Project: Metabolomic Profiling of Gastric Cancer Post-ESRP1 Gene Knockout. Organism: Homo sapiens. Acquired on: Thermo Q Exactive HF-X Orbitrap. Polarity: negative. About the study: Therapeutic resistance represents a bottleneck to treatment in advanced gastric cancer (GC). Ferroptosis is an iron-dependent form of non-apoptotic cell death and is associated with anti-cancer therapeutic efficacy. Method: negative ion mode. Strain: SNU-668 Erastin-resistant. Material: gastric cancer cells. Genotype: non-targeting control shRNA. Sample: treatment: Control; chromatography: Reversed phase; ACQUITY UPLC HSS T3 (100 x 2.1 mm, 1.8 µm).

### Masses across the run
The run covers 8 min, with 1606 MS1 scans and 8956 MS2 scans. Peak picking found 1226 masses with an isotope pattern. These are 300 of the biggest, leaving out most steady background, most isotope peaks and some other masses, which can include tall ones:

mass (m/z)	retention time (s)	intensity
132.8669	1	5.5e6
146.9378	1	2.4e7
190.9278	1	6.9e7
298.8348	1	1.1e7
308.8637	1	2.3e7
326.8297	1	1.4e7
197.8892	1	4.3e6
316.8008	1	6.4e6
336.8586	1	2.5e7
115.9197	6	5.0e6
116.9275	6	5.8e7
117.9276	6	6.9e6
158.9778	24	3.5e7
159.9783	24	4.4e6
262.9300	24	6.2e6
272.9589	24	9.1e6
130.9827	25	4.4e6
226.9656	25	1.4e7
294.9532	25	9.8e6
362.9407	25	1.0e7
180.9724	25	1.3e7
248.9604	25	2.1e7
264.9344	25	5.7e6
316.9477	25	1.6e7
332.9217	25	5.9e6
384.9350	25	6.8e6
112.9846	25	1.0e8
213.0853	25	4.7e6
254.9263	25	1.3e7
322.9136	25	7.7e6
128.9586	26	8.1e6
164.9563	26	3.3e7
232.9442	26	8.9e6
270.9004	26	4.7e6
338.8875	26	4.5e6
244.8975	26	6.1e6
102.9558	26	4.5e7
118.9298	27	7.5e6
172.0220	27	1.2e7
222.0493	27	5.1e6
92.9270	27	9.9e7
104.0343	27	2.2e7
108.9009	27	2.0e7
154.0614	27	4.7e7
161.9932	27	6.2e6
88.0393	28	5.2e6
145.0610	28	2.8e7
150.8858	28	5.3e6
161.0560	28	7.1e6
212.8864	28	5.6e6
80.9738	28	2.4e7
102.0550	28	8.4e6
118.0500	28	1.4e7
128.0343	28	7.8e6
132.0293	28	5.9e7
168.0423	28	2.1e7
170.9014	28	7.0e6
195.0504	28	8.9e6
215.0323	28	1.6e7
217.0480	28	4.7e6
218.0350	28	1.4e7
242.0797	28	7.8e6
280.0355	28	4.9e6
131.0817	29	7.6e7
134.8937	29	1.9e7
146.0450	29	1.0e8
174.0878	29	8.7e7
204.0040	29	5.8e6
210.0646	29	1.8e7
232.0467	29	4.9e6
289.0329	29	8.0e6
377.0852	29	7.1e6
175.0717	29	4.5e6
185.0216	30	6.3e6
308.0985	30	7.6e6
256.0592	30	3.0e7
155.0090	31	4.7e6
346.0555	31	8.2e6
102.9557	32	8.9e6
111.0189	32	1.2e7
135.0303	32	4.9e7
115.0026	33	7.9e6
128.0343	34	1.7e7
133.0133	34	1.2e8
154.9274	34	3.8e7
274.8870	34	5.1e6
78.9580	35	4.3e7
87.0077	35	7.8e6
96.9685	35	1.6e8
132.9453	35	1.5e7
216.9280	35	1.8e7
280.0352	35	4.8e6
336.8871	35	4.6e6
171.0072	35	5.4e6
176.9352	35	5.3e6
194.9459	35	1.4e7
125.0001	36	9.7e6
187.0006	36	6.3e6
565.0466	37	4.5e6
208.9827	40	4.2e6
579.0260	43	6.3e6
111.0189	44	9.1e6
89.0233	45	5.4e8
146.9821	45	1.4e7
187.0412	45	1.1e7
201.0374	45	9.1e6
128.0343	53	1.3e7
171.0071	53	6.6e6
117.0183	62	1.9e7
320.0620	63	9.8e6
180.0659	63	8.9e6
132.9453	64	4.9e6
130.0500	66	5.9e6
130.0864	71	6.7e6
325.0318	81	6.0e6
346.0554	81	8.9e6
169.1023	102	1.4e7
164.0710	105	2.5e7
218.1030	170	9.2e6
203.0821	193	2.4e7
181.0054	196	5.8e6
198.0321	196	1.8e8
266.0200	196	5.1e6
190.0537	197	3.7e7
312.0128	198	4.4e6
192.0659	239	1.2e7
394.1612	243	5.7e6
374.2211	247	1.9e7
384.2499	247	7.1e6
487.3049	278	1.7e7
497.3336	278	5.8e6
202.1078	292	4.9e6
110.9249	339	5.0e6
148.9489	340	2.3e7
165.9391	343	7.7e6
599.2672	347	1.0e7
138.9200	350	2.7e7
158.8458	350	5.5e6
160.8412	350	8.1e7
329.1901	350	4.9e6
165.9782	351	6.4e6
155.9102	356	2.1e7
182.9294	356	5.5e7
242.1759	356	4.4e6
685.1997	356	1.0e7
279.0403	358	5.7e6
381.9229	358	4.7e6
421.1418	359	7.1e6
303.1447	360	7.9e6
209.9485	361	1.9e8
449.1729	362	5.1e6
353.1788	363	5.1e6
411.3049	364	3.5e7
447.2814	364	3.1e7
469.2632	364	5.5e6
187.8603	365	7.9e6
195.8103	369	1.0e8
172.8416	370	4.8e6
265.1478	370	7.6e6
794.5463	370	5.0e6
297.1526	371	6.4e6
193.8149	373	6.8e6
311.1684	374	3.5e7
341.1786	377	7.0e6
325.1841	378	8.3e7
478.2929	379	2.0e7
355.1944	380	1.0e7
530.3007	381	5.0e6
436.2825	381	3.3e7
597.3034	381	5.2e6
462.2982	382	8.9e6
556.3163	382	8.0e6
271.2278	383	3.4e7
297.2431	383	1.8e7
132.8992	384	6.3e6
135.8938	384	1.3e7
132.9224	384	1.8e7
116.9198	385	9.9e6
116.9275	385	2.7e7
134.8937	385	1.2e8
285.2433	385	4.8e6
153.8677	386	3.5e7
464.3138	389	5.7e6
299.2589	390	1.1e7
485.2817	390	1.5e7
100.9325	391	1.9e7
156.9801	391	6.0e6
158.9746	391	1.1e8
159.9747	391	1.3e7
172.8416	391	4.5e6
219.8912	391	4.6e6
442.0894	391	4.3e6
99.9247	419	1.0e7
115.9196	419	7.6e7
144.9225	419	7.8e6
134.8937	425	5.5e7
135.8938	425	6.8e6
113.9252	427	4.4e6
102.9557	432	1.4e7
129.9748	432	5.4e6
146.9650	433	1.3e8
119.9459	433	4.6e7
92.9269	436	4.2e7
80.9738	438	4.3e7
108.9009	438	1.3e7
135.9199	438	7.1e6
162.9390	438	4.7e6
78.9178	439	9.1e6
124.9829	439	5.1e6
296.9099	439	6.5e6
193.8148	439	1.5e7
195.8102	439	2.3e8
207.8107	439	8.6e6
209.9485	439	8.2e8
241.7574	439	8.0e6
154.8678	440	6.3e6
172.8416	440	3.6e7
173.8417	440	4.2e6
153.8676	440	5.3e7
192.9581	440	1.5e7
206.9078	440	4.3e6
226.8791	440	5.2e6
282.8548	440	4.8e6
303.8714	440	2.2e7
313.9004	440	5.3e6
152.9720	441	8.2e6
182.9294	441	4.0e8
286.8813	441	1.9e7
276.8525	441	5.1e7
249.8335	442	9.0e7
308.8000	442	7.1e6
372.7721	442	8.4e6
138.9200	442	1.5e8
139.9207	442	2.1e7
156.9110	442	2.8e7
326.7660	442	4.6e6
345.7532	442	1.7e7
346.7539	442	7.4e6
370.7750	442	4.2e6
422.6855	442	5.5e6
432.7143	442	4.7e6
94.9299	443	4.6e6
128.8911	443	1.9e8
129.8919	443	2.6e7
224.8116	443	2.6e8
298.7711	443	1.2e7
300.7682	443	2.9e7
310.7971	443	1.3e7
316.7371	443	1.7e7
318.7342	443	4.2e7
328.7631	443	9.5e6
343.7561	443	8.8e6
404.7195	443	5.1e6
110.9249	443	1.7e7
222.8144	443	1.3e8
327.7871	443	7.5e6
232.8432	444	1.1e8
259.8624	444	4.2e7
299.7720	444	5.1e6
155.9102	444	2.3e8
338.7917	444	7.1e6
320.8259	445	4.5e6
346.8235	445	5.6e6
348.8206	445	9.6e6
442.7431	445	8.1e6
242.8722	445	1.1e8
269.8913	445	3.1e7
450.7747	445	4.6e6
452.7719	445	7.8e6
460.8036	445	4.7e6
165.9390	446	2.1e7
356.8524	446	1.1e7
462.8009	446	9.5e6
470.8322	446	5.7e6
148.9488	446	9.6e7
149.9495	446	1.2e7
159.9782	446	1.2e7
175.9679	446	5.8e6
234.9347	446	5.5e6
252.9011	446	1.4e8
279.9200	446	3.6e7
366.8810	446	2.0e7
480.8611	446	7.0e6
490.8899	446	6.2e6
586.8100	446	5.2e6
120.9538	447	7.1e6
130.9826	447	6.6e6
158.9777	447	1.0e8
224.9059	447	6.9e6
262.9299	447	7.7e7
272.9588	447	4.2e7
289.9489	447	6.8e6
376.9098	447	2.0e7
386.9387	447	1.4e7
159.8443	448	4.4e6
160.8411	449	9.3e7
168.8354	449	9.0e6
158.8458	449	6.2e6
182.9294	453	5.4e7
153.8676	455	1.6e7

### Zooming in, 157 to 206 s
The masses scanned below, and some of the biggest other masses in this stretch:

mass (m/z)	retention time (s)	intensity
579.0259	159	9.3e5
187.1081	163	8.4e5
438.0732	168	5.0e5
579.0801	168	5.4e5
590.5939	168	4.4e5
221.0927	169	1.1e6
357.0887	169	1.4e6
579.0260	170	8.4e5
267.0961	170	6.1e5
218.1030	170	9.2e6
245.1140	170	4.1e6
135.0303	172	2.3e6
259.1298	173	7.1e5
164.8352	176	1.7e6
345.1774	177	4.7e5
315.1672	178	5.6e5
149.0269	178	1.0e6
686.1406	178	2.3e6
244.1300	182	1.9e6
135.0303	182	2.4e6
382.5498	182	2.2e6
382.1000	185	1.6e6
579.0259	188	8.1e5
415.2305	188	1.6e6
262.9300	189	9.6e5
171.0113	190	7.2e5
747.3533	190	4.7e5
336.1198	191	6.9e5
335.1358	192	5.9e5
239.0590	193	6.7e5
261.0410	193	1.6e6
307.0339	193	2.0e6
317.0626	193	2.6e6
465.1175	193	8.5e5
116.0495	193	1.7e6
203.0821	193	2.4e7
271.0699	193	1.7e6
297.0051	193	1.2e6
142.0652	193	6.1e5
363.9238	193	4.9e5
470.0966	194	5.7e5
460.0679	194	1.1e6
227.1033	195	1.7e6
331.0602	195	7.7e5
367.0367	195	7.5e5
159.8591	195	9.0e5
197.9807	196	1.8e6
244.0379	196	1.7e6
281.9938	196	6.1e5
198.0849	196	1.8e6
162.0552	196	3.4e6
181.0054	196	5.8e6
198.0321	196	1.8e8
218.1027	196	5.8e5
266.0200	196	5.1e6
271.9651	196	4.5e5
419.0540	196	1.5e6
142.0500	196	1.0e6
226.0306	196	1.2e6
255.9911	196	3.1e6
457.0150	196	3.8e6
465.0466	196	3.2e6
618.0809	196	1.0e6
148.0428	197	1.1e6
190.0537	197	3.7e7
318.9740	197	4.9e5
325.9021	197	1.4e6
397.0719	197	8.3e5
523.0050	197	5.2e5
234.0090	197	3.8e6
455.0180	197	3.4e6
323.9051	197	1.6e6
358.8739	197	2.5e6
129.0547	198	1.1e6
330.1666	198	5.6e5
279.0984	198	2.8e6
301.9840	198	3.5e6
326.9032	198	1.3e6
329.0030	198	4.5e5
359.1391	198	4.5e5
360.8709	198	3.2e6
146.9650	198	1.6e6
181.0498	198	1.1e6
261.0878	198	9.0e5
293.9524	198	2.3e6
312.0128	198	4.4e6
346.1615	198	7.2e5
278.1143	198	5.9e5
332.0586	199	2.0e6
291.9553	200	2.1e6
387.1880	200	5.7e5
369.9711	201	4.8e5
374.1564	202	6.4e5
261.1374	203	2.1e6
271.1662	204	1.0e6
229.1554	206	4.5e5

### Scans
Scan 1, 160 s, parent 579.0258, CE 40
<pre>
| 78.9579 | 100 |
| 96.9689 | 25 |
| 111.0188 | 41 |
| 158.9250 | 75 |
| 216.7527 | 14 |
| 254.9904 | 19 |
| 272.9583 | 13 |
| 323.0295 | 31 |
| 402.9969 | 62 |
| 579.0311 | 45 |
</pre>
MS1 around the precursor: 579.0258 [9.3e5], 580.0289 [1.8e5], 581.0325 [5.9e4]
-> C15H22N2O18P2, seen as [M-H]-. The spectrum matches Uridine 5'-diphosphoglucuronic acid, O=C(O)C1OC(OP(=O)(O)OP(=O)(O)OCC2OC(n3ccc(O)nc3=O)C(O)C2O)C(O)C(O)C1O (MSI level 2). Regioisomers cannot be ruled out by MS2.
Peak formulas, by exact mass:
- 78.9579 = O3P-
- 96.9689 = H2O4P-
- 111.0188 = C4H3N2O2-
- 323.0295 = C14H12O7P-

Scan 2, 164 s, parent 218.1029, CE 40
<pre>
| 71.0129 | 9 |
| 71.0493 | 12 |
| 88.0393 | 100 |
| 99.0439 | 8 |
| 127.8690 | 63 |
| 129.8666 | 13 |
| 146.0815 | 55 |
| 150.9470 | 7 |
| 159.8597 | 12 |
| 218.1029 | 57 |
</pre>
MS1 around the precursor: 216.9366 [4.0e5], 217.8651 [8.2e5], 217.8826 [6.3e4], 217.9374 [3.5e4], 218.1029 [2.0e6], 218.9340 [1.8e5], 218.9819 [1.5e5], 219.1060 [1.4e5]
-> pantothenic acid, CC(C)(CO)C(O)C(=O)NCCC(=O)O; C9H17NO5, [M-H]-. No standard was run. Estimated probability 0.95.
Peak formulas, by exact mass:
- 71.0129 = C3H3O2-
- 71.0493 = C4H7O- (*C(C)(C)CO)
- 88.0393 = C3H6NO2-
- 99.0439 = C5H7O2-
- 146.0815 = C6H12NO3- (*NC(=O)C(O)C(C)(C)CO)
- 218.1029 = C9H16NO5- precursor
Chance of each structure for C9H17NO5 [M-H]-:
- pantothenic acid, CC(C)(CO)C(O)C(=O)NCCC(=O)O 95%
- none of these 5%

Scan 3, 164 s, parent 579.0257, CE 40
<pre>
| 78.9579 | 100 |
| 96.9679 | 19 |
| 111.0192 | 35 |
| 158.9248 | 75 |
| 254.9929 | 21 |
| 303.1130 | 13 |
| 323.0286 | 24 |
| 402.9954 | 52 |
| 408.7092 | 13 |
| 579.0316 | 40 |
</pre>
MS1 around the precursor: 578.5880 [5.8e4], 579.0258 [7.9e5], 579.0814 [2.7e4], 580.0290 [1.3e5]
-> C15H22N2O18P2, seen as [M-H]-. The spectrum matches Uridine 5'-diphosphoglucuronic acid, O=C(O)C1OC(OP(=O)(O)OP(=O)(O)OCC2OC(n3ccc(O)nc3=O)C(O)C2O)C(O)C(O)C1O (MSI level 2). Isomers are not excluded. (Pyrimidine nucleotides).
Peak formulas, by exact mass:
- 78.9579 = O3P-
- 96.9679 = H2O4P-
- 111.0192 = C4H3N2O2-
- 323.0286 = C7H17O10P2-
- 402.9954 = C14H13O10P2-

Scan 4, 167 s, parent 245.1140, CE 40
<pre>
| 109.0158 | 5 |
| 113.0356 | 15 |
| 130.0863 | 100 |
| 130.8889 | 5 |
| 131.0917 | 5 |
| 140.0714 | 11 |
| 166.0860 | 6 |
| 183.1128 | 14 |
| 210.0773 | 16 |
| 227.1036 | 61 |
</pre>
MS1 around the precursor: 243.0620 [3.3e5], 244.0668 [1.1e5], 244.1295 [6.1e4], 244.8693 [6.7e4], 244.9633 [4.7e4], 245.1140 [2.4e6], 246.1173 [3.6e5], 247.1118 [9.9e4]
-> C10H17N2O5-; most likely C10H18N2O5 as [M-H]-. No structure assigned. Estimated probability 1.00.
Peak formulas, by exact mass:
- 113.0356 = C4H5N2O2-
- 130.0863 = C6H12NO2-
- 140.0714 = C7H10NO2-
- 166.0860 = C9H12NO2- loss of CH5NO3
- 183.1128 = C9H15N2O2- loss of CH2O3
Chance of each structure for C10H18N2O5 [M-H]-:
- aspartylleucine, CC(C)CC(NC(=O)C(N)CC(=O)O)C(=O)O 16%
- Asp-Ile, CCC(C)C(NC(=O)C(N)CC(=O)O)C(=O)O 14%
- none of these 70%

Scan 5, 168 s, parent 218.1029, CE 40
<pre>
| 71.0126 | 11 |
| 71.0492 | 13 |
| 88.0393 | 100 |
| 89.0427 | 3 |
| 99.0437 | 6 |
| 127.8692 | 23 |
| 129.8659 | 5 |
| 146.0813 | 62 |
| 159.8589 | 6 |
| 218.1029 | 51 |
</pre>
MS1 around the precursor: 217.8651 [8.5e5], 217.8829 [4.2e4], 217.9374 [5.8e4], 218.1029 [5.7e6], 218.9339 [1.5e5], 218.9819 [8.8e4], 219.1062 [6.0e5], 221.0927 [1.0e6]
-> Neutral formula C9H17NO5 ([M-H]-); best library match pantothenic acid, SMILES CC(C)(CO)C(O)C(=O)NCCC(=O)O. (Organooxygen compounds).
Peak formulas, by exact mass:
- 71.0126 = C3H3O2-
- 71.0492 = C4H7O- (*C(C)(C)CO)
- 88.0393 = C3H6NO2-
- 99.0437 = C5H7O2-
- 146.0813 = C6H12NO3- (*NC(=O)C(O)C(C)(C)CO)
- 218.1029 = C9H16NO5- precursor

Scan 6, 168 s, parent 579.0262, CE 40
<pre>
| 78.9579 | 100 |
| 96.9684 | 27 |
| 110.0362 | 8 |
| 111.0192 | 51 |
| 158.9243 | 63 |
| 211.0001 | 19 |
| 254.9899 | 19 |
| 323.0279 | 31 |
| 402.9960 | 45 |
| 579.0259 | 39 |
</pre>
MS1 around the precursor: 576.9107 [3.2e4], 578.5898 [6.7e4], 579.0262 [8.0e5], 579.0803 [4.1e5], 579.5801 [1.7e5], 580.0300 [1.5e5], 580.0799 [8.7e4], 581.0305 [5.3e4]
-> Putatively Uridine 5'-diphosphoglucuronic acid (C15H22N2O18P2, [M-H]-): P(=O)(O)(OC1OC(C(=O)O)C(O)C(O)C1O)OP(=O)(O)OCC1OC(n2ccc(O)nc2=O)C(O)C1O Regioisomers cannot be ruled out by MS2. Belongs to Nucleosides, nucleotides, and analogues / Pyrimidine nucleotides.
Peak formulas, by exact mass:
- 78.9579 = O3P-
- 96.9684 = H2O4P-
- 111.0192 = C4H3N2O2-
- 211.0001 = C5H8O7P-
- 254.9899 = C6H8O9P-
- 323.0279 = C7H17O10P2-
- 579.0259 = C15H21N2O18P2- precursor

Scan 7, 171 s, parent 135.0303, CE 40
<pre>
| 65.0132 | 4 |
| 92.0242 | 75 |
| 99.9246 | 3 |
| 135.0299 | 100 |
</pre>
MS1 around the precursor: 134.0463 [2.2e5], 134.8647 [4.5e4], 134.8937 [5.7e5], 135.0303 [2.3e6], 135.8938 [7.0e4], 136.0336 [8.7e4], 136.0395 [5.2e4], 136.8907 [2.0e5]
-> The ion is C5H3N4O-. Estimated probability 0.92.
Peak formulas, by exact mass:
- 65.0132 = C3HN2- loss of C2H2N2O
- 92.0242 = C4H2N3- loss of HNCO
- 135.0299 = C5H3N4O- precursor

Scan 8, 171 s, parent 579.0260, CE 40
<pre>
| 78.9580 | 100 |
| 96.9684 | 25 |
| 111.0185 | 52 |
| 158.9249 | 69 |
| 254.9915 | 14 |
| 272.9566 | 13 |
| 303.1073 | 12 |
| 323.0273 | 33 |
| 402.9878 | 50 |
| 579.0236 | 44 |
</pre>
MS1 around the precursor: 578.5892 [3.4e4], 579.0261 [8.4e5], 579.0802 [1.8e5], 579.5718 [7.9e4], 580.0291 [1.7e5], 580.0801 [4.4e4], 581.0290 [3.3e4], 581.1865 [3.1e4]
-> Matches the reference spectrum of Uridine 5'-diphosphoglucuronic acid. Formula C15H22N2O18P2, ion [M-H]-, structure O=C(O)C1OC(OP(=O)(O)OP(=O)(O)OCC2OC(n3ccc(O)nc3=O)C(O)C2O)C(O)C(O)C1O. Isomers are not excluded. Belongs to Nucleosides, nucleotides, and analogues / Pyrimidine nucleotides.
Peak formulas, by exact mass:
- 78.9580 = O3P-
- 96.9684 = H2O4P-
- 111.0185 = C4H3N2O2-
- 579.0236 = C15H21N2O18P2- precursor

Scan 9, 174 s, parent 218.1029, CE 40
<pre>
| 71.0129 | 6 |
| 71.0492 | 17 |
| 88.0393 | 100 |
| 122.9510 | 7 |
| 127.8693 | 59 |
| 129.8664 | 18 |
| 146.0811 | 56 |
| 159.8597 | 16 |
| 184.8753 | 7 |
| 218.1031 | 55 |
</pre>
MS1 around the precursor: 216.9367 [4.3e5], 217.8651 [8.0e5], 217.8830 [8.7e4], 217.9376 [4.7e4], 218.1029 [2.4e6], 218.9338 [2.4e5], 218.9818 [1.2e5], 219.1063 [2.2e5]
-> pantothenic acid, CC(C)(CO)C(O)C(=O)NCCC(=O)O; C9H17NO5, [M-H]-. No standard was run. Estimated probability 0.95. Class: Organooxygen compounds.
Peak formulas, by exact mass:
- 71.0129 = C3H3O2-
- 71.0492 = C4H7O- (*C(C)(C)CO)
- 88.0393 = C3H6NO2-
- 146.0811 = C6H12NO3- (*NC(=O)C(O)C(C)(C)CO)
- 218.1031 = C9H16NO5- precursor
Chance of each structure for C9H17NO5 [M-H]-:
- pantothenic acid, CC(C)(CO)C(O)C(=O)NCCC(=O)O 95%
- none of these 5%

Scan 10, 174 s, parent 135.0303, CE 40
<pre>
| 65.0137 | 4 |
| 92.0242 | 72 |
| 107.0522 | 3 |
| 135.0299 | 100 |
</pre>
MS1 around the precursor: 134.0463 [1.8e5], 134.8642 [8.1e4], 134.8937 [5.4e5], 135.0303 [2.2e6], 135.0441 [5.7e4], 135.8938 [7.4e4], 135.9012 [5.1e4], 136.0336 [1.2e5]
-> The ion is C5H3N4O-. Estimated probability 0.92.
Peak formulas, by exact mass:
- 65.0137 = C3HN2- loss of C2H2N2O
- 92.0242 = C4H2N3- loss of HNCO
- 135.0299 = C5H3N4O- precursor

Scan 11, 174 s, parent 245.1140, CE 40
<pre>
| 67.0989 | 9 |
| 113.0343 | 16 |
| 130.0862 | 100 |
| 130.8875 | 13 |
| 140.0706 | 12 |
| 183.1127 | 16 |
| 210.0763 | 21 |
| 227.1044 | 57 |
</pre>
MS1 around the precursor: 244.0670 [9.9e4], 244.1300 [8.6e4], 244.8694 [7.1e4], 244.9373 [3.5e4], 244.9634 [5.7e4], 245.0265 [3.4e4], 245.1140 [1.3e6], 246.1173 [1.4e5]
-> C10H17N2O5-; most likely C10H18N2O5 as [M-H]-. No structure assigned. Estimated probability 0.99.
Peak formulas, by exact mass:
- 113.0343 = C4H5N2O2-
- 130.0862 = C6H12NO2-
- 140.0706 = C7H10NO2-
- 183.1127 = C9H15N2O2- loss of CH2O3
- 210.0763 = C10H12NO4- loss of H2O + NH3
Chance of each structure for C10H18N2O5 [M-H]-:
- aspartylleucine, CC(C)CC(NC(=O)C(N)CC(=O)O)C(=O)O 16%
- Asp-Ile, CCC(C)C(NC(=O)C(N)CC(=O)O)C(=O)O 14%
- none of these 70%

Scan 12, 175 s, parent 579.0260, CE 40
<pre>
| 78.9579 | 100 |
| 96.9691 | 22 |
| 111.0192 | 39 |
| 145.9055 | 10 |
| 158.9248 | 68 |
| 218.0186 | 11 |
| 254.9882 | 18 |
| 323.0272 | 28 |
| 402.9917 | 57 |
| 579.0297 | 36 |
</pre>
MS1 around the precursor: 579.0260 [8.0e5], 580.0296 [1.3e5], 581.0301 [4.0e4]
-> Level 2: Uridine 5'-diphosphoglucuronic acid | C15H22N2O18P2 | [M-H]- | O=C(O)C1OC(OP(=O)(O)OP(=O)(O)OCC2OC(n3ccc(O)nc3=O)C(O)C2O)C(O)C(O)C1O No standard was run, so an isomer is possible. Class: Nucleosides, nucleotides, and analogues / Pyrimidine nucleotides.
Peak formulas, by exact mass:
- 78.9579 = O3P-
- 96.9691 = H2O4P-
- 111.0192 = C4H3N2O2-
- 402.9917 = C9H13N2O12P2-
- 579.0297 = C15H21N2O18P2- precursor

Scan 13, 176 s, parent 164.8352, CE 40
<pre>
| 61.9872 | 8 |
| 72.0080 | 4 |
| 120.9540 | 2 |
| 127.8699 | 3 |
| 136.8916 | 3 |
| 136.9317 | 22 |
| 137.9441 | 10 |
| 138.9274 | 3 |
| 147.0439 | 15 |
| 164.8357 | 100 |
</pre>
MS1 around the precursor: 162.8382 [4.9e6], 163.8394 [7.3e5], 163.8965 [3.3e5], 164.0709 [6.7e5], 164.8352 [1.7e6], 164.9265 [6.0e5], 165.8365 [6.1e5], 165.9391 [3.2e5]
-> Reads as inorganic or metal-containing ion. This scan alone may not settle the call. Estimated probability 0.78. The spectrum may be mixed.

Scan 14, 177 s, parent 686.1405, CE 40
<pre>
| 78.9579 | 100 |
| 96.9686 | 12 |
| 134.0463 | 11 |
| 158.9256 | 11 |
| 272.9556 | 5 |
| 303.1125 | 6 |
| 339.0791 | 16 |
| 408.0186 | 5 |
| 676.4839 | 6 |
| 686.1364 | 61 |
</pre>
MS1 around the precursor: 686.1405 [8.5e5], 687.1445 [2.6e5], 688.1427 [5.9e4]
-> 3'-Dephosphocoenzyme A, CC(C)(COP(=O)(O)OP(=O)(O)OCC1OC(n2cnc3c(N)ncnc32)C(O)C1O)C(O)C(=O)NCCC(=O)NCCS; C21H35N7O13P2S, [M-H]-. No standard was run. Estimated probability 0.96. Class: Purine nucleotides.
Peak formulas, by exact mass:
- 78.9579 = O3P- metaphosphate
- 96.9686 = H2O4P- dihydrogen phosphate
- 134.0463 = C5H4N5- deprotonated adenine
- 686.1364 = C21H34N7O13P2S- precursor
Chance of each structure for C21H35N7O13P2S [M-H]-:
- 3'-Dephosphocoenzyme A, CC(C)(COP(=O)(O)OP(=O)(O)OCC1OC(n2cnc3c(N)ncnc32)C(O)C1O)C(O)C(=O)NCCC(=O)NCCS 96%
- none of these 4%

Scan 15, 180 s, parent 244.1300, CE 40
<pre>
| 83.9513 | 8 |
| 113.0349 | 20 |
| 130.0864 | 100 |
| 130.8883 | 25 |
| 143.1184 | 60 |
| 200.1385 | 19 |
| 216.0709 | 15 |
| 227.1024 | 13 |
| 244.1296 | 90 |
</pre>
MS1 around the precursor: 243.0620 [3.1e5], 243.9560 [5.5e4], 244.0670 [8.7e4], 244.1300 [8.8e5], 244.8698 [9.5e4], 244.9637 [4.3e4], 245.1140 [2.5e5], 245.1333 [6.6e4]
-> The ion is C10H18N3O4-. Estimated probability 1.00. Class: Carboxylic acids and derivatives.
Peak formulas, by exact mass:
- 113.0349 = C4H5N2O2-
- 130.0864 = C6H12NO2-
- 143.1184 = C7H15N2O-
- 200.1385 = C9H18N3O2- loss of CO2
- 227.1024 = C10H15N2O4- loss of NH3
- 244.1296 = C10H18N3O4- precursor

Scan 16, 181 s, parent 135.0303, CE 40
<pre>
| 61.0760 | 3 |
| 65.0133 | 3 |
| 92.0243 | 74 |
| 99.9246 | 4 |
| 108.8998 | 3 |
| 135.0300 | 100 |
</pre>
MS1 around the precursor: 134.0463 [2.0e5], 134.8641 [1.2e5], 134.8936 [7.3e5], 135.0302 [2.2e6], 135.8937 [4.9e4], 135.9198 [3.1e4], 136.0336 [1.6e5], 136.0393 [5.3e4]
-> The ion is C5H3N4O-. Estimated probability 0.92.
Peak formulas, by exact mass:
- 65.0133 = C3HN2- loss of C2H2N2O
- 92.0243 = C4H2N3- loss of HNCO
- 135.0300 = C5H3N4O- precursor

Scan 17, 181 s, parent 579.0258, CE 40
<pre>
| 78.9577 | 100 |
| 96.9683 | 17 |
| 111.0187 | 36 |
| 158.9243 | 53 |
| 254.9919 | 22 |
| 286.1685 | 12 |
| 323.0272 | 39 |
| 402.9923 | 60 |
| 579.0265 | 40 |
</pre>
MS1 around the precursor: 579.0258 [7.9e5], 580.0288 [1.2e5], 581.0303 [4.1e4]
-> Level 2: Uridine 5'-diphosphoglucuronic acid | C15H22N2O18P2 | [M-H]- | O=C(O)C1OC(OP(=O)(O)OP(=O)(O)OCC2OC(n3ccc(O)nc3=O)C(O)C2O)C(O)C(O)C1O Isomers are not excluded. Compound class: Nucleosides, nucleotides, and analogues > Pyrimidine nucleotides.
Peak formulas, by exact mass:
- 78.9577 = O3P-
- 96.9683 = H2O4P-
- 111.0187 = C4H3N2O2-
- 402.9923 = C9H13N2O12P2-
- 579.0265 = C15H21N2O18P2- precursor

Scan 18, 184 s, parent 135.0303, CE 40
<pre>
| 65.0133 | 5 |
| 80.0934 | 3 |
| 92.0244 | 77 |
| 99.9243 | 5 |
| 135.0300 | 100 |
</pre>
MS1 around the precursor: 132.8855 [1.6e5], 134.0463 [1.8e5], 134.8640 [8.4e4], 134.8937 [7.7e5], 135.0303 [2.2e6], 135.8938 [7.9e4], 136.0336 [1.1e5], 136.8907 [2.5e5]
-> The ion is C5H3N4O-. Estimated probability 0.92.
Peak formulas, by exact mass:
- 65.0133 = C3HN2- loss of C2H2N2O
- 92.0244 = C4H2N3- loss of HNCO
- 135.0300 = C5H3N4O- precursor

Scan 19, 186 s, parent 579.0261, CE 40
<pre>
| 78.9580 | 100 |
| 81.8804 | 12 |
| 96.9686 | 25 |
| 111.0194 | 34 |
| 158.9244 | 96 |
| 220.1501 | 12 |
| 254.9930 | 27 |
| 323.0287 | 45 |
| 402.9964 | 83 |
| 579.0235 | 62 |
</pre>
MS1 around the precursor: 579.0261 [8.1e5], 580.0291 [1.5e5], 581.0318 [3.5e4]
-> C15H22N2O18P2, seen as [M-H]-. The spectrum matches Uridine 5'-diphosphoglucuronic acid, O=C(O)C1OC(OP(=O)(O)OP(=O)(O)OCC2OC(n3ccc(O)nc3=O)C(O)C2O)C(O)C(O)C1O (MSI level 2). No standard was run, so an isomer is possible.
Peak formulas, by exact mass:
- 78.9580 = O3P-
- 96.9686 = H2O4P-
- 111.0194 = C4H3N2O2-
- 323.0287 = C7H17O10P2-
- 579.0235 = C15H21N2O18P2- precursor

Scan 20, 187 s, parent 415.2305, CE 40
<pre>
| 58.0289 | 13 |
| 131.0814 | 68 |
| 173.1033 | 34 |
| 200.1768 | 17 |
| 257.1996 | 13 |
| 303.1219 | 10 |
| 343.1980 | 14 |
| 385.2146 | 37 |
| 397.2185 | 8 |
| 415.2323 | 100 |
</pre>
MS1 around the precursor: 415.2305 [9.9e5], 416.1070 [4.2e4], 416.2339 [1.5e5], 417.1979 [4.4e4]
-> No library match. No confident formula. Losses from the precursor: H2O to 397.2185.

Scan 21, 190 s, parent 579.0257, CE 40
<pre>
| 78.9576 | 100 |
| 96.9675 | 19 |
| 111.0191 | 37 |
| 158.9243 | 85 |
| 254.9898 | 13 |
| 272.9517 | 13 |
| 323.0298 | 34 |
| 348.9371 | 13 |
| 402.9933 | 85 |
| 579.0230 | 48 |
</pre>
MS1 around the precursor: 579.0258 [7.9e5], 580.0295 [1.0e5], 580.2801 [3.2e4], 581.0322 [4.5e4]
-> Putatively Uridine 5'-diphosphoglucuronic acid (C15H22N2O18P2, [M-H]-): O=C(O)C1OC(OP(=O)(O)OP(=O)(O)OCC2OC(n3ccc(O)nc3=O)C(O)C2O)C(O)C(O)C1O No standard was run, so an isomer is possible. Compound class: Nucleosides, nucleotides, and analogues > Pyrimidine nucleotides.
Peak formulas, by exact mass:
- 78.9576 = O3P-
- 111.0191 = C4H3N2O2-
- 254.9898 = C6H8O9P-
- 272.9517 = C4H4NO11P-•
- 323.0298 = C14H12O7P-
- 402.9933 = C9H13N2O12P2-
- 579.0230 = C15H21N2O18P2- precursor

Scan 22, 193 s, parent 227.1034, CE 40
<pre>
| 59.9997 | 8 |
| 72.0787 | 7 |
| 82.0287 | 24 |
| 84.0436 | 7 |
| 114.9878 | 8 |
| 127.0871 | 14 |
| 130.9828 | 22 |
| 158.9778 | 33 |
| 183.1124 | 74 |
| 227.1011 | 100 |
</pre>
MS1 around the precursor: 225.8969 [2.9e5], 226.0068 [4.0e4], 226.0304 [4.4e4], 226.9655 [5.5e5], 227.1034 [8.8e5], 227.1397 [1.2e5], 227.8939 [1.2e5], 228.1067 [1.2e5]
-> [M-H]- of C10H16N2O4; probably Pyroglutamylvaline, CC(C)C(NC(=O)C1CCC(=O)N1)C(=O)O or a near isomer. Estimated probability 0.80. Class: Carboxylic acids and derivatives.
Peak formulas, by exact mass:
- 82.0287 = C4H4NO-
- 127.0871 = C6H11N2O-
- 183.1124 = C9H15N2O2- loss of CO2
- 227.1011 = C10H15N2O4- precursor

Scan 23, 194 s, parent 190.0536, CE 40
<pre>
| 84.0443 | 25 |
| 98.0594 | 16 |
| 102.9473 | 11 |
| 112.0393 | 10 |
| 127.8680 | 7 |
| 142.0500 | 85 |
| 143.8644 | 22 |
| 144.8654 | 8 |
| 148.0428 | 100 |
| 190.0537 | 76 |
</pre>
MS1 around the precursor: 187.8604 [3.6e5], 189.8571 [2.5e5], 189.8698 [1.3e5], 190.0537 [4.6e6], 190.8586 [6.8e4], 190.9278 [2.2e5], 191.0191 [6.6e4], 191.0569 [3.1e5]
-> [M-H]-, C7H13NO3S, C(C)(=O)NC(CCSC)C(=O)O, N-acetyl-dl-methionine [level 2] A positional isomer or stereoisomer could give the same spectrum. (Carboxylic acids and derivatives).
Peak formulas, by exact mass:
- 84.0443 = C4H6NO-
- 112.0393 = C5H6NO2- loss of C2H6OS
- 142.0500 = C6H8NO3- loss of CH4S
- 148.0428 = C5H10NO2S- loss of C2H2O
- 190.0537 = C7H12NO3S- precursor

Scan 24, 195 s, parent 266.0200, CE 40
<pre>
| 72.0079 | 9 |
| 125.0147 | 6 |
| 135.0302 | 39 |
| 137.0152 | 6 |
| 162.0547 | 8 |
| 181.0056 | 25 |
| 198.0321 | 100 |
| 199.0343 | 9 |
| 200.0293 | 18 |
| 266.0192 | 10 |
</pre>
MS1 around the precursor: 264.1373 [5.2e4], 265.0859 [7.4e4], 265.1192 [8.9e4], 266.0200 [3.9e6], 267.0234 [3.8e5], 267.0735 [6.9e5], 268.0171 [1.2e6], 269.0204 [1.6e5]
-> Tentatively 2-Chloro-phenylalanine, NC(Cc1ccccc1Cl)C(=O)O (C9H10ClNO2, [M-H+HCOONa]-). Estimated probability 0.66. Class: Carboxylic acids and derivatives. This ion alone may not settle the call.
Peak formulas, by exact mass:
- 72.0079 = C2H2NO2-
- 125.0147 = C7H6Cl-
- 137.0152 = C8H6Cl-
- 162.0547 = C9H8NO2-
- 181.0056 = C9H6ClO2- loss of CH4NNaO2
- 198.0321 = C9H9ClNO2- loss of CHNaO2
- 266.0192 = C10H10ClNNaO4- precursor

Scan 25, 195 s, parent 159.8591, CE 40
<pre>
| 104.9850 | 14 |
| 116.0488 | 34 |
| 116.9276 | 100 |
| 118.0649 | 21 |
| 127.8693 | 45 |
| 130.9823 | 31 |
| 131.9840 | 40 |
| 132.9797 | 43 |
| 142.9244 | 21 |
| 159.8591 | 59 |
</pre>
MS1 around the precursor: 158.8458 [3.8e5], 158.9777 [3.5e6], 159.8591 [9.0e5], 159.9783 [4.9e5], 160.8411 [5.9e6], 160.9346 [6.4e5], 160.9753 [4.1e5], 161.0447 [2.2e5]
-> Reads as inorganic or metal-containing ion. Estimated probability 0.80. The spectrum may be mixed.

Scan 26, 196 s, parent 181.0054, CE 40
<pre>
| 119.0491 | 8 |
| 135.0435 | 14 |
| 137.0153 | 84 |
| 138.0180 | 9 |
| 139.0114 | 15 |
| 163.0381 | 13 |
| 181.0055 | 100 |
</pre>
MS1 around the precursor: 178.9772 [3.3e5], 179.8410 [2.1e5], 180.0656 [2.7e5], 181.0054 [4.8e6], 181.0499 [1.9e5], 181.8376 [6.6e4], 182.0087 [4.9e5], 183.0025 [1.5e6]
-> Appears at about the same time as scan 24, which has this ion among its fragments, so it may be a piece formed before the scan. From this scan alone: Ion formula probably C9H6ClO2-. May be an in-source fragment. Estimated probability 0.52.
Peak formulas, by exact mass:
- 137.0153 = C8H6Cl- loss of CO2
- 181.0055 = C9H6ClO2- precursor

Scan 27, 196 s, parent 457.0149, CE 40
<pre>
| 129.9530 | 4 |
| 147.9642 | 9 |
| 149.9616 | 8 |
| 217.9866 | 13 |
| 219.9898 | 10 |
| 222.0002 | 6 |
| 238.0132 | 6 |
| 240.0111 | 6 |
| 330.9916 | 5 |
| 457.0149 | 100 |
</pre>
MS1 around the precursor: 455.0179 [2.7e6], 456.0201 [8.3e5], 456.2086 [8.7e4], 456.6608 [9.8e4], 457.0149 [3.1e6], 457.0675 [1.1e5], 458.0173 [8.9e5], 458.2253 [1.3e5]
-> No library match. No confident formula.

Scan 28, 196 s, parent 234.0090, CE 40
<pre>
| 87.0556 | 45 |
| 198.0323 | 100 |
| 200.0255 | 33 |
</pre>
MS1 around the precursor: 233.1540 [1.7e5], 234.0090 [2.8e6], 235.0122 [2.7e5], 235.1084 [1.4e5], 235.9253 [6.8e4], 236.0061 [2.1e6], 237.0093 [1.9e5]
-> Elutes with scan 24, and the two masses fit one molecule, C9H10ClNO2, as [M-H+HCOONa]- there and [M+Cl]- here. The ion is then C9H10Cl2NO2-.
Peak formulas, by exact mass:
- 198.0323 = C9H9ClNO2- loss of HCl

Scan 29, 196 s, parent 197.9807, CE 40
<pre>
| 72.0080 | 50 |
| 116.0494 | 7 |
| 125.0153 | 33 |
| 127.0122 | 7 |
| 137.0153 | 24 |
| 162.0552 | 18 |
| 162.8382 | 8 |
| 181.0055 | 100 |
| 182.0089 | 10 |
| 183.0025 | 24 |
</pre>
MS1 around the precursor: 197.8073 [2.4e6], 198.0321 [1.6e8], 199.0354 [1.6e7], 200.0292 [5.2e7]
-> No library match. No confident formula. The spectrum may be mixed.

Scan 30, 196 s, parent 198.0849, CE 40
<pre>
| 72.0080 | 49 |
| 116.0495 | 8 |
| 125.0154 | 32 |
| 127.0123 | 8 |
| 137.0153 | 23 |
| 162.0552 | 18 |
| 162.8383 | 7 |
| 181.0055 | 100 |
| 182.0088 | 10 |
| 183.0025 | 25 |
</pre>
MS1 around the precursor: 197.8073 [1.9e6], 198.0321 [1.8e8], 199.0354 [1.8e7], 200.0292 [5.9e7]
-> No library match. No confident formula. The spectrum may be mixed.

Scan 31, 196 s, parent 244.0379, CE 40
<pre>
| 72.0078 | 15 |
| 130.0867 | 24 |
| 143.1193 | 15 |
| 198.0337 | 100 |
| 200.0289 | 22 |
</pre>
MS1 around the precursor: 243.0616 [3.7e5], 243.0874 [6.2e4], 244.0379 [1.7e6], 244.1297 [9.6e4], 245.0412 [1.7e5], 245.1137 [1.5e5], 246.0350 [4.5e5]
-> Comes out with scan 24, and the two masses fit one molecule, C9H10ClNO2, as [M-H+HCOONa]- there and [M+HCOO]- here. So this ion is probably C10H11ClNO4-.

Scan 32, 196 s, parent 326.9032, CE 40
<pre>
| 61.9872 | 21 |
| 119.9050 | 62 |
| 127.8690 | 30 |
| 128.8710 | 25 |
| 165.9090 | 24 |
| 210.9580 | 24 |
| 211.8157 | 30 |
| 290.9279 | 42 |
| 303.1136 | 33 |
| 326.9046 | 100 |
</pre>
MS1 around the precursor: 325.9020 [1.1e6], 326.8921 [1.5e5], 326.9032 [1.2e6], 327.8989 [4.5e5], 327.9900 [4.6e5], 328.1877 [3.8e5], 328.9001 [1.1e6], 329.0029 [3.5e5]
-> Reads as inorganic or metal-containing ion. Estimated probability 0.80.

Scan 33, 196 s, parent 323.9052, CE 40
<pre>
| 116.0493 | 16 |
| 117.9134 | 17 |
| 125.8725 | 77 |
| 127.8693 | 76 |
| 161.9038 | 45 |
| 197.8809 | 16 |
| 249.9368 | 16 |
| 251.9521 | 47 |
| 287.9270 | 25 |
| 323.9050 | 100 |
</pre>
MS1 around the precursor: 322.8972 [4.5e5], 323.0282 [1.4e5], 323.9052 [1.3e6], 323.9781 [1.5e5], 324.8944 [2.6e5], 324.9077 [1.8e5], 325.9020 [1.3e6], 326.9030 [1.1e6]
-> Reads as inorganic or metal-containing ion. Estimated probability 0.80.

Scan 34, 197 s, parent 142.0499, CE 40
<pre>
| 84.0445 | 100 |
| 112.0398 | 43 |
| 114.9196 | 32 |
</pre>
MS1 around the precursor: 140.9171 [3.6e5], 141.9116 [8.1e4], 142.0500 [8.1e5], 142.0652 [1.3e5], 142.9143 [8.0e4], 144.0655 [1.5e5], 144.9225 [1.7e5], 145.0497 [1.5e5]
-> Elutes with scan 23, whose fragments include this mass, so it may be a piece broken off in the ion source. Without that clue: C6H8NO3-; most likely C6H9NO3 as [M-H]-. No structure assigned. Estimated probability 0.71.
Peak formulas, by exact mass:
- 84.0445 = C4H6NO- loss of C2H2O2
- 112.0398 = C5H6NO2- loss of CH2O

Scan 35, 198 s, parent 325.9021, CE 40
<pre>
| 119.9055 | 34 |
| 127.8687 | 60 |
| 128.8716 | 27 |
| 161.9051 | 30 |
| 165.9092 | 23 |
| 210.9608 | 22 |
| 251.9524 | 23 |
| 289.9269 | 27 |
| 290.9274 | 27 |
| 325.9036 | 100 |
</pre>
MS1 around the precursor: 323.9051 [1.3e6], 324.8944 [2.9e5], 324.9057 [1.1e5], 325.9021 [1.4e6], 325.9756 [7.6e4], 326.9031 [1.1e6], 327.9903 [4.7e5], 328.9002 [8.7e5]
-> Reads as inorganic or metal-containing ion. Estimated probability 0.80.

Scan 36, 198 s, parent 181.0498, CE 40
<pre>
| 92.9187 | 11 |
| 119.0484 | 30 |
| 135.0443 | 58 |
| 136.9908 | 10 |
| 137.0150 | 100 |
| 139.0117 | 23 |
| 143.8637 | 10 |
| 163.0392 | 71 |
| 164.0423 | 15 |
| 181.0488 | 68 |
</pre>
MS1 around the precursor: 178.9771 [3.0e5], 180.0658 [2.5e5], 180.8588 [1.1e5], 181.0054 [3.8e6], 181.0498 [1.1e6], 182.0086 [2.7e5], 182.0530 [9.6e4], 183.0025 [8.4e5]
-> The ion is C9H9O4-. The spectrum may be mixed.

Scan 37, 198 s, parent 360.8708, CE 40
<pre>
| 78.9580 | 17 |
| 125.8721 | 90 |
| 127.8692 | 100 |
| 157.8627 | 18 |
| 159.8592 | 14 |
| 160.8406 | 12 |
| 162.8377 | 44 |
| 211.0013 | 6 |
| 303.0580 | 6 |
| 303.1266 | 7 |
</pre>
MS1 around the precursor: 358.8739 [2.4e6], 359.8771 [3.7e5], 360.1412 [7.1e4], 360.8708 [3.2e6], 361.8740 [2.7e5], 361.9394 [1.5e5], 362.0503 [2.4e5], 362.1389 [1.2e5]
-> Reads as inorganic or metal-containing ion. Estimated probability 0.80.

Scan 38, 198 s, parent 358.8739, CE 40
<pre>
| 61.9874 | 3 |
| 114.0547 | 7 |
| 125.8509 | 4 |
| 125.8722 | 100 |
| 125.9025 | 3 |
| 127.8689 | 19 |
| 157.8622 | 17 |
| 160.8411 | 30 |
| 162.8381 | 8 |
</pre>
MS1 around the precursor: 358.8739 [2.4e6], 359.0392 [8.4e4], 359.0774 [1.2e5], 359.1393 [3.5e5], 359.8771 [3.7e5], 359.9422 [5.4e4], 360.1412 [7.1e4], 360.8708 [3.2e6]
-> Reads as inorganic or metal-containing ion. Estimated probability 0.80.

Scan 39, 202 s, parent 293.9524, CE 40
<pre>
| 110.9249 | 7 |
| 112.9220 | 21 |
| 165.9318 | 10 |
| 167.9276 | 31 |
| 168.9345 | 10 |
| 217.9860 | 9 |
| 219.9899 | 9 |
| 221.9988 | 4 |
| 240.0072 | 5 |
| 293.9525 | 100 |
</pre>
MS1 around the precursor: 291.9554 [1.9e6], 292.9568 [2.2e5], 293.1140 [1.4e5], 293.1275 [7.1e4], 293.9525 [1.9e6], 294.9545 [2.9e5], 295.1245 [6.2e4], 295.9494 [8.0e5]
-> Reads as inorganic or metal-containing ion. Estimated probability 0.80.

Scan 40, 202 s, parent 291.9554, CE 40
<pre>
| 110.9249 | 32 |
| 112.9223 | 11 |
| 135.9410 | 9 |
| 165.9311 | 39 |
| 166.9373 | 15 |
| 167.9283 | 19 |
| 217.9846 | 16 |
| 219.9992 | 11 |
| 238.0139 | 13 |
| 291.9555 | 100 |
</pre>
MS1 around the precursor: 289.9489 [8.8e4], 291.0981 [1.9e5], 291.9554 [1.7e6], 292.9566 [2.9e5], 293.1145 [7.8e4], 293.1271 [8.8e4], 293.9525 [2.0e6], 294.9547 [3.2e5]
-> Reads as inorganic or metal-containing ion. Estimated probability 0.80.

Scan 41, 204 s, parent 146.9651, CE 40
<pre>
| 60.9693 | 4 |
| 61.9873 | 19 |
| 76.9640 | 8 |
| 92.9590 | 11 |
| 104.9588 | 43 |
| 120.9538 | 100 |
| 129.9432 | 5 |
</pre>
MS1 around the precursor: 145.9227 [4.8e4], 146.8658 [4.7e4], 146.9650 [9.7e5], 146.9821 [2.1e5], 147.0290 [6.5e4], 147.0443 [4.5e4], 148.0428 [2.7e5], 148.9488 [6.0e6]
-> Reads as inorganic or metal-containing ion. Estimated probability 0.80.

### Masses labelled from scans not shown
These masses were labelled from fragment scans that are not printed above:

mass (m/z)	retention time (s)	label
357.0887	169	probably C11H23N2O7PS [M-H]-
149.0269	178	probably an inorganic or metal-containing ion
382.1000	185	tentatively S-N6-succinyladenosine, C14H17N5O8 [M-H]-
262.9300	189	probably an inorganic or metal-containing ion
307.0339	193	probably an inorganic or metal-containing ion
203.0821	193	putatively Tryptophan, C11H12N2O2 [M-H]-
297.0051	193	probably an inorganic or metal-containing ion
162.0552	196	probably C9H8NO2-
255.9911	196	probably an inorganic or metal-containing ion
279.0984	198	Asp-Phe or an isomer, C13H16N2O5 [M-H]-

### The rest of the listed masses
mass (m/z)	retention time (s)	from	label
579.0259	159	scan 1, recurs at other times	putatively Uridine 5'-diphosphoglucuronic acid or an isomer, C15H22N2O18P2 [M-H]- (perhaps background, or a peak's tail)
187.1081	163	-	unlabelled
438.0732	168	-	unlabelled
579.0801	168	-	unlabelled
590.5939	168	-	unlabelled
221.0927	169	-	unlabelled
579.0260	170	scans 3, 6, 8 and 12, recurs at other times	putatively Uridine 5'-diphosphoglucuronic acid or an isomer, C15H22N2O18P2 [M-H]- (perhaps background, or a peak's tail)
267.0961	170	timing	probably [M+Na-2H]- of the molecule that gives 245.1140 (C10H18N2O5)
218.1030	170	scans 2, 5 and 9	pantothenic acid, C9H17NO5 [M-H]-
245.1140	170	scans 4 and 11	probably C10H18N2O5 [M-H]-
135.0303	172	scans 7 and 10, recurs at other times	C5H3N4O- (perhaps background, or a peak's tail)
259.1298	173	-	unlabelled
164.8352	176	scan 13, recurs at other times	probably an inorganic or metal-containing ion (perhaps background, or a peak's tail)
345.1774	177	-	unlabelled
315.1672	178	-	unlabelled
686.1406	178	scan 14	3'-Dephosphocoenzyme A, C21H35N7O13P2S [M-H]-
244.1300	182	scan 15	C10H18N3O4-
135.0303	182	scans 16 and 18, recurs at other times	C5H3N4O- (perhaps background, or a peak's tail)
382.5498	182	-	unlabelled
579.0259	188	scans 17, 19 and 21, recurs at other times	putatively Uridine 5'-diphosphoglucuronic acid or an isomer, C15H22N2O18P2 [M-H]- (perhaps background, or a peak's tail)
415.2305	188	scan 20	unlabelled
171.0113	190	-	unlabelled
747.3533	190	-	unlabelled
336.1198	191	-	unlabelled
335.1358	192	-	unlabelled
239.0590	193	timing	probably [M+Cl]- of the molecule that gives 203.0821 (putatively Tryptophan)
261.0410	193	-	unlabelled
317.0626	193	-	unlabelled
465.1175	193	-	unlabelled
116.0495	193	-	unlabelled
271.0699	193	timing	probably [M-H+HCOONa]- of the molecule that gives 203.0821 (putatively Tryptophan)
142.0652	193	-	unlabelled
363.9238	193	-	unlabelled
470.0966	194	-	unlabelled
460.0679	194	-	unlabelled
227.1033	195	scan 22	likely Pyroglutamylvaline or an isomer, C10H16N2O4 [M-H]-
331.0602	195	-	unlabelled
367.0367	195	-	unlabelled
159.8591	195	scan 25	probably an inorganic or metal-containing ion
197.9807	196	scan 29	unlabelled
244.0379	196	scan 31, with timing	probably [M+HCOO]- of the molecule that gives 266.0200 (tentatively 2-Chloro-phenylalanine), often an added standard
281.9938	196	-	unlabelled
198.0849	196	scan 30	unlabelled
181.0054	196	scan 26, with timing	C9H6ClO2-, probably an in-source fragment of the molecule that gives 266.0200 (tentatively 2-Chloro-phenylalanine), often an added standard
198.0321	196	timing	probably [M-H]- of the molecule that gives 266.0200 (tentatively 2-Chloro-phenylalanine), often an added standard
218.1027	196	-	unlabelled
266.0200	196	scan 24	tentatively 2-Chloro-phenylalanine, C9H10ClNO2 [M-H+HCOONa]-, often an added standard
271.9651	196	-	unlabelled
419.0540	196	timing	probably [2M+Na-2H]- of the molecule that gives 266.0200 (tentatively 2-Chloro-phenylalanine), often an added standard
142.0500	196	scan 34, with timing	C6H8NO3-, probably an in-source fragment of the molecule that gives 190.0537 (putatively N-acetyl-dl-methionine)
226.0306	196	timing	probably [M+Cl]- of the molecule that gives 190.0537 (putatively N-acetyl-dl-methionine)
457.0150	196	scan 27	unlabelled
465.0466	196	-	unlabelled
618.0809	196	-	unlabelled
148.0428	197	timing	probably an in-source fragment of the molecule that gives 190.0537 (putatively N-acetyl-dl-methionine)
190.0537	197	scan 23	putatively N-acetyl-dl-methionine, C7H13NO3S [M-H]-
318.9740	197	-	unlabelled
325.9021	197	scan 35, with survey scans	probably an isotope peak of 323.9051
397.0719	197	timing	probably [2M-H]- of the molecule that gives 266.0200 (tentatively 2-Chloro-phenylalanine), often an added standard
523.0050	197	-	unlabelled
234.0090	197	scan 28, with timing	probably [M+Cl]- of the molecule that gives 266.0200 (tentatively 2-Chloro-phenylalanine), often an added standard
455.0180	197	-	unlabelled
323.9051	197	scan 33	probably an inorganic or metal-containing ion
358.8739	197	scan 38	probably an inorganic or metal-containing ion
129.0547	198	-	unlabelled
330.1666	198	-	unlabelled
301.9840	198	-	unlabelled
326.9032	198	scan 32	probably an inorganic or metal-containing ion
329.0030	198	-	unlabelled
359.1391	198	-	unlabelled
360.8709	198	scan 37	probably an inorganic or metal-containing ion
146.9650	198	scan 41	probably an inorganic or metal-containing ion
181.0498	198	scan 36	probably C9H9O4- (the spectrum may be mixed)
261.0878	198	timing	probably [M-H-H2O]- of the molecule that gives 279.0984 (Asp-Phe or an isomer)
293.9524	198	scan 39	probably an inorganic or metal-containing ion
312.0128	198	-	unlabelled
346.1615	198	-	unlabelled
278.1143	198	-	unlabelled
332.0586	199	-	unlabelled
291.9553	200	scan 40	probably an inorganic or metal-containing ion
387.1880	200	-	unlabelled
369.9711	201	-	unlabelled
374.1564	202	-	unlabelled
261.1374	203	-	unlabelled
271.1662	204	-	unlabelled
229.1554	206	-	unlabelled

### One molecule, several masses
- At 170 s, 2 masses probably come from one molecule, C10H18N2O5: 245.1140 [M-H]- and 267.0961 [M+Na-2H]-.
- At 193 s, 3 masses probably come from one molecule, putatively Tryptophan (C11H12N2O2): 203.0821 [M-H]-, 239.0590 [M+Cl]- and 271.0699 [M-H+HCOONa]-.
- At 196 s, 7 masses probably come from one molecule, tentatively 2-Chloro-phenylalanine (C9H10ClNO2), often an added standard: 266.0200 [M-H+HCOONa]-, 198.0321 [M-H]-, 244.0379 [M+HCOO]-, 234.0090 [M+Cl]-, 397.0719 [2M-H]-, 419.0540 [2M+Na-2H]- and 181.0054 fragment.
- At 197 s, 4 masses probably come from one molecule, putatively N-acetyl-dl-methionine (C7H13NO3S): 190.0537 [M-H]-, 226.0306 [M+Cl]-, 142.0500 fragment and 148.0428 fragment.
- At 198 s, 2 masses probably come from one molecule, Asp-Phe or an isomer (C13H16N2O5): 279.0984 [M-H]- and 261.0878 [M-H-H2O]-.